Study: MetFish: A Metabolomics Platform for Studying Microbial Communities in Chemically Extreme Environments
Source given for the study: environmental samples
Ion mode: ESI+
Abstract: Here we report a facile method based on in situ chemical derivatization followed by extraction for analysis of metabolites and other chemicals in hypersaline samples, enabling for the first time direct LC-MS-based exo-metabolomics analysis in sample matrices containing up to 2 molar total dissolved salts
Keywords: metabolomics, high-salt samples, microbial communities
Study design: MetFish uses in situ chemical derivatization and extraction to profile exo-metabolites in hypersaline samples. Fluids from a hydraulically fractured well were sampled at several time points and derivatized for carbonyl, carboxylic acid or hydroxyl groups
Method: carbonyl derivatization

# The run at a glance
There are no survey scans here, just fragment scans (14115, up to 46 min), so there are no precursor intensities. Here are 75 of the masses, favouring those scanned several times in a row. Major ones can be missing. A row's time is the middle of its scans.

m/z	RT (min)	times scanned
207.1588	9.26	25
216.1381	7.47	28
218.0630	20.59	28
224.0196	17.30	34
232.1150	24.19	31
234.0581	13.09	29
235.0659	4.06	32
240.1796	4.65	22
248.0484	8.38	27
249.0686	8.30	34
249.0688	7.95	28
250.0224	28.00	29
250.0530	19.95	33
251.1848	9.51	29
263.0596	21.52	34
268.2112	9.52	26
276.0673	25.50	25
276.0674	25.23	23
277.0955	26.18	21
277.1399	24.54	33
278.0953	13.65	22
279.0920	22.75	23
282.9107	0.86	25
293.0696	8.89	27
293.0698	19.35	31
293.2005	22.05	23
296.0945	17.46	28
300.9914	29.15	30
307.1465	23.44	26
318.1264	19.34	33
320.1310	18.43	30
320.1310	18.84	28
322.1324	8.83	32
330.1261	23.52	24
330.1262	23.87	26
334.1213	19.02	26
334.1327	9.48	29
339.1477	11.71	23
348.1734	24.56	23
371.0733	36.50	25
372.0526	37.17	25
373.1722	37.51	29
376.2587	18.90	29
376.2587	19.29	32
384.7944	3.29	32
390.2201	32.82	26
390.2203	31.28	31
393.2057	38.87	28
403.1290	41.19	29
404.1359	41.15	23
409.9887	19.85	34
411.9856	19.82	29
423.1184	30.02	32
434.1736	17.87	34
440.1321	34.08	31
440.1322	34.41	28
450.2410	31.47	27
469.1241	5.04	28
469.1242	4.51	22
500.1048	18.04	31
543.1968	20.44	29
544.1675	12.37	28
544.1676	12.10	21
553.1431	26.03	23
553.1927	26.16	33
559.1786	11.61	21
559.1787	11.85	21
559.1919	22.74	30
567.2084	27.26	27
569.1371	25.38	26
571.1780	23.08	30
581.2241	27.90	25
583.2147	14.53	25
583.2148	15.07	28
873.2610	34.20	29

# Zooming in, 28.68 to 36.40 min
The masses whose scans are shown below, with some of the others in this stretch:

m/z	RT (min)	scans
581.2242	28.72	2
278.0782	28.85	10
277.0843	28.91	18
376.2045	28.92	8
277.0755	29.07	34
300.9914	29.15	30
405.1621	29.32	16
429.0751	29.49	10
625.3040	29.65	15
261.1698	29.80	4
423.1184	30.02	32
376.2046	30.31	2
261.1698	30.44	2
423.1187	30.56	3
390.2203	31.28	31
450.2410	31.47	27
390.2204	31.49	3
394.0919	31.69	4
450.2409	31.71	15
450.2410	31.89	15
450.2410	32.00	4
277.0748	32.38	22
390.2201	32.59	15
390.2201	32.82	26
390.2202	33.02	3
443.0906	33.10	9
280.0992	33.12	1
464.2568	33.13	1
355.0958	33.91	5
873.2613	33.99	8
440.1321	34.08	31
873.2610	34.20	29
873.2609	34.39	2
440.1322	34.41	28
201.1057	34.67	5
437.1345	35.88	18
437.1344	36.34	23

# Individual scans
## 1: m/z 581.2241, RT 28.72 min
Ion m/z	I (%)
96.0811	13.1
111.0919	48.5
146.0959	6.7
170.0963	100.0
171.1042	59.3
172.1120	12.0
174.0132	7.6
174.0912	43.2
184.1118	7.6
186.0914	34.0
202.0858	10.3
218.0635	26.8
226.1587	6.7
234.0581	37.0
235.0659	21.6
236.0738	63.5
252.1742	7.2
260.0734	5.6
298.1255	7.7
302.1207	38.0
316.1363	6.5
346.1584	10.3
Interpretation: Tentative composition C30H37N4O4S2+. (p = 0.61).
Assigned peaks:
  235.0659 C10H11N4OS+
  226.1587 C16H20N+
  218.0635 C12H12NOS+
  202.0858 C12H12NO2+
  186.0914 C12H12NO+
  184.1118 C13H14N+
  172.1120 C12H14N+
  170.0963 C12H12N+
  146.0959 C10H12N+
  111.0919 C6H11N2+
  96.0811 C6H10N+

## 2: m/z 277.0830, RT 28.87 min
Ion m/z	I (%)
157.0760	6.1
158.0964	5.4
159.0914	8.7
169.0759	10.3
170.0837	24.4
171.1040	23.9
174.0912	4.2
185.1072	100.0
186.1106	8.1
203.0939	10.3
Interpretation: Formula candidates: C13H13N2O5+, score 0.19. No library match.

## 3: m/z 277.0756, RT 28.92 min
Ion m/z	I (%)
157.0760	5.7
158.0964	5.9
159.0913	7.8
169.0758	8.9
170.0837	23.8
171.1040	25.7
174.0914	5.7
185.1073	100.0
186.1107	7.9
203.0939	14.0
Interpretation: Probably not a sample metabolite as such: calcium adduct ion, CaC14H13N4+. (p = 0.53)

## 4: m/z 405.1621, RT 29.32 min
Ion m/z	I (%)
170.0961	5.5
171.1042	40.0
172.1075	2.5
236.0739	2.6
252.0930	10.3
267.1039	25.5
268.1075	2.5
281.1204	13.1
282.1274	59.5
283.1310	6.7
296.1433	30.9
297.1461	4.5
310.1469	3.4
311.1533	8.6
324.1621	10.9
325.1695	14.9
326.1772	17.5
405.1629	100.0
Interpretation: Tentative composition C24H25N2O2S+. (p = 0.62).
Chance of each structure for C24H24N2O2S [M+H]+:
  CN(C)c1cccc2c(S(=O)(=O)c3cccc4c(N(C)C)cccc34)cccc12: 0.31
  not listed: 0.69
Assigned peaks:
  405.1629 C24H25N2O2S+ precursor
  325.1695 C23H21N2+ (CH4O2S lost)
  311.1533 C22H19N2+ (C2H6O2S lost)
  296.1433 C22H18N+
  282.1274 C21H16N+
  170.0961 C12H12N+

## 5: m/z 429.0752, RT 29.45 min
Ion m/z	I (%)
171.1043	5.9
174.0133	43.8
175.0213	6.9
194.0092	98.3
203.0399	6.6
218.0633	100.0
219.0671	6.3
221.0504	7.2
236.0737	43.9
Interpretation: Tentative composition C21H21N2O2S3+. (p = 0.60).
Chance of each structure for C21H20N2O2S3 [M+H]+:
  CC(Sc1nc2ccccc2s1)S(=O)(=O)c1cccc2c(N(C)C)cccc12 (in silico): 0.14
  not listed: 0.86
Assigned peaks:
  218.0633 C12H12NOS+
  194.0092 C9H8NS2+
  175.0213 C10H7OS+

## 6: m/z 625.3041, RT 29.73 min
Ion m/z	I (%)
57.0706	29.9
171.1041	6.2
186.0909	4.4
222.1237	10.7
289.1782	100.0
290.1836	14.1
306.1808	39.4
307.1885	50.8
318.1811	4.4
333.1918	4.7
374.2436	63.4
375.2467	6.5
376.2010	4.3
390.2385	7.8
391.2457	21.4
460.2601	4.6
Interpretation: Tentative composition C33H45N4O6S+. (p = 0.76).
Assigned peaks:
  390.2385 C21H32N3O4+
  374.2436 C21H32N3O3+
  318.1811 C17H24N3O3+
  306.1808 C16H24N3O3+
  222.1237 C11H16N3O2+
  186.0909 C12H12NO+
  57.0706 C4H9+

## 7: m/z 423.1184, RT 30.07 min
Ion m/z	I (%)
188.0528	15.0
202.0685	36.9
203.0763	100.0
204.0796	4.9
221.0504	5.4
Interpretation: Tentative composition C23H23N2O2S2+. (p = 0.69).
Assigned peaks:
  202.0685 C12H12NS+
  188.0528 C11H10NS+

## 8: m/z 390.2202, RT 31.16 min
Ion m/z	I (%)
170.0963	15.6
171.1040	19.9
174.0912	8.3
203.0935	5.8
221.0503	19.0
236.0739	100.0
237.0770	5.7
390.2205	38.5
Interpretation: C21H32N3O2S+; most likely C21H31N3O2S as [M+H]+. No structure assigned. (p = 0.80).
Chance of each structure for C21H31N3O2S [M+H]+:
  CCCCCCCCC=NNS(=O)(=O)c1cccc2c(N(C)C)cccc12 (in silico): 0.13
  not listed: 0.87
Assigned peaks:
  390.2205 C21H32N3O2S+ precursor
  170.0963 C12H12N+

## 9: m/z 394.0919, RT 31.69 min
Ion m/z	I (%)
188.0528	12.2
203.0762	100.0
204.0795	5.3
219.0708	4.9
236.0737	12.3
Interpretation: C22H20NO2S2+; most likely C22H19NO2S2 as [M+H]+. No structure assigned. (p = 0.77).
Assigned peaks:
  188.0528 C11H10NS+

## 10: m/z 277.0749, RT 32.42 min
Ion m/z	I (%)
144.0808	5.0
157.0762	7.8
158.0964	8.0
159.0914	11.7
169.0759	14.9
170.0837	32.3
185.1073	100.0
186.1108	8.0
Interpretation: Probably not a sample metabolite as such: calcium adduct ion, CaC14H13N4+. (p = 0.53)

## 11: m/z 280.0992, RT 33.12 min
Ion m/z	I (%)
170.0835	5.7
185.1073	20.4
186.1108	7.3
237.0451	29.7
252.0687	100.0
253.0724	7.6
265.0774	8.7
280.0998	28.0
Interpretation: [M+H]+ of C14H17NO3S; best candidate, uncertain: ethyl 5-(dimethylamino)naphthalene-1-sulfonate, CCOS(=O)(=O)c1cccc2c(N(C)C)cccc12. (p = 0.64).
Chance of each structure for C14H17NO3S [M+H]+:
  ethyl 5-(dimethylamino)naphthalene-1-sulfonate, CCOS(=O)(=O)c1cccc2c(N(C)C)cccc12: 0.64
  not listed: 0.36
Assigned peaks:
  280.0998 C14H18NO3S+ precursor
  252.0687 C12H14NO3S+ (C2H4 lost)
  170.0835 C8H12NO3+

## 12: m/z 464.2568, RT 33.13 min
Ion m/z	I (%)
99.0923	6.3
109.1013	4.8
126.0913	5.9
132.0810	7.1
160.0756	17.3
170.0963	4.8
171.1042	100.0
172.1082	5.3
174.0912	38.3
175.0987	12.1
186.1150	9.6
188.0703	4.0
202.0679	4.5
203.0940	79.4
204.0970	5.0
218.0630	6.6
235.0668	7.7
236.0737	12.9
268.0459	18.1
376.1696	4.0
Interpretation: By mass alone: 99.0923 C5H11N2+. Formula candidates: C24H38N3O4S+, score 0.13. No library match.

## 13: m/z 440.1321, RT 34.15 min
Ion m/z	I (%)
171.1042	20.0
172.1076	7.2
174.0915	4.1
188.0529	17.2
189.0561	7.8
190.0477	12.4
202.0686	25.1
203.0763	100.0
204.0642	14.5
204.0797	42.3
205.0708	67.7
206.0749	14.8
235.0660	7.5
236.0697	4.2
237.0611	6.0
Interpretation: Formula candidates: C15H26N3O10S+, score 0.17. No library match.

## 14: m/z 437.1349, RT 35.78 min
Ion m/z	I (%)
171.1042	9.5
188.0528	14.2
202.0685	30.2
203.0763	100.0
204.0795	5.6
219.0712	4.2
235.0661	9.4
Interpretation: C24H25N2O2S2+; most likely C24H24N2O2S2 as [M+H]+. No structure assigned. (p = 0.78).
Chance of each structure for C24H24N2O2S2 [M+H]+:
  CN(C)c1cccc2c(SS(=O)(=O)c3cccc4c(N(C)C)cccc34)cccc12 (in silico): 0.15
  not listed: 0.85
Assigned peaks:
  202.0685 C12H12NS+
  188.0528 C11H10NS+

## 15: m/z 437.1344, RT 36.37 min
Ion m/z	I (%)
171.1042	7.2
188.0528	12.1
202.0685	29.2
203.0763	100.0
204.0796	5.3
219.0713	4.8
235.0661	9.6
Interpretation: C24H25N2O2S2+; most likely C24H24N2O2S2 as [M+H]+. No structure assigned. (p = 0.78).
Chance of each structure for C24H24N2O2S2 [M+H]+:
  CN(C)c1cccc2c(SS(=O)(=O)c3cccc4c(N(C)C)cccc34)cccc12 (in silico): 0.15
  not listed: 0.85
Assigned peaks:
  202.0685 C12H12NS+
  188.0528 C11H10NS+

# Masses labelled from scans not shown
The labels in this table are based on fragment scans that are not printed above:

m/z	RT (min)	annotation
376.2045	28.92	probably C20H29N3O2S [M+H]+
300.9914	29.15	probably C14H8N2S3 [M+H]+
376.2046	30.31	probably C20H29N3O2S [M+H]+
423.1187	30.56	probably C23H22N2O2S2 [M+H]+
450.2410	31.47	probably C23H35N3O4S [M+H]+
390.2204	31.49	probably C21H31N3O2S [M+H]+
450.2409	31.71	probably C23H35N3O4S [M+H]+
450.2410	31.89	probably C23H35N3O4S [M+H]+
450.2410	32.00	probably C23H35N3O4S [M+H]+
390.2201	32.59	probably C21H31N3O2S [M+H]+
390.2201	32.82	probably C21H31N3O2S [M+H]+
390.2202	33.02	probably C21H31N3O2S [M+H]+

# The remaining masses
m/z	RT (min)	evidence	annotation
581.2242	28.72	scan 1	tentatively C30H37N4O4S2+
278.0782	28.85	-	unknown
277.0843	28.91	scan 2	unknown
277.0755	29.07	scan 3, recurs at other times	probably a calcium adduct ion (perhaps background, or a peak's tail)
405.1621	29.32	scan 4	tentatively C24H25N2O2S+
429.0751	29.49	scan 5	tentatively C21H21N2O2S3+
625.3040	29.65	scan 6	tentatively C33H45N4O6S+
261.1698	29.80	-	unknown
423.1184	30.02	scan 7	tentatively C23H23N2O2S2+
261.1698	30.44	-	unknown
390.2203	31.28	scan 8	probably C21H31N3O2S [M+H]+
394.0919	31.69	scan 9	probably C22H19NO2S2 [M+H]+
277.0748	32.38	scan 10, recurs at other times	probably a calcium adduct ion (perhaps background, or a peak's tail)
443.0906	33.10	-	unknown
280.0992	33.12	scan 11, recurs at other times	tentatively ethyl 5-(dimethylamino)naphthalene-1-sulfonate, C14H17NO3S [M+H]+ (perhaps background, or a peak's tail)
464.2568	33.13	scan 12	unknown
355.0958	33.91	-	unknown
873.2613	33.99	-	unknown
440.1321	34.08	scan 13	unknown
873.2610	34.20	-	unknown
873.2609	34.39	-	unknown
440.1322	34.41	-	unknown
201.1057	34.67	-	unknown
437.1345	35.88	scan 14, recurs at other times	probably C24H24N2O2S2 [M+H]+ (perhaps background, or a peak's tail)
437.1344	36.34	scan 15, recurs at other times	probably C24H24N2O2S2 [M+H]+ (perhaps background, or a peak's tail)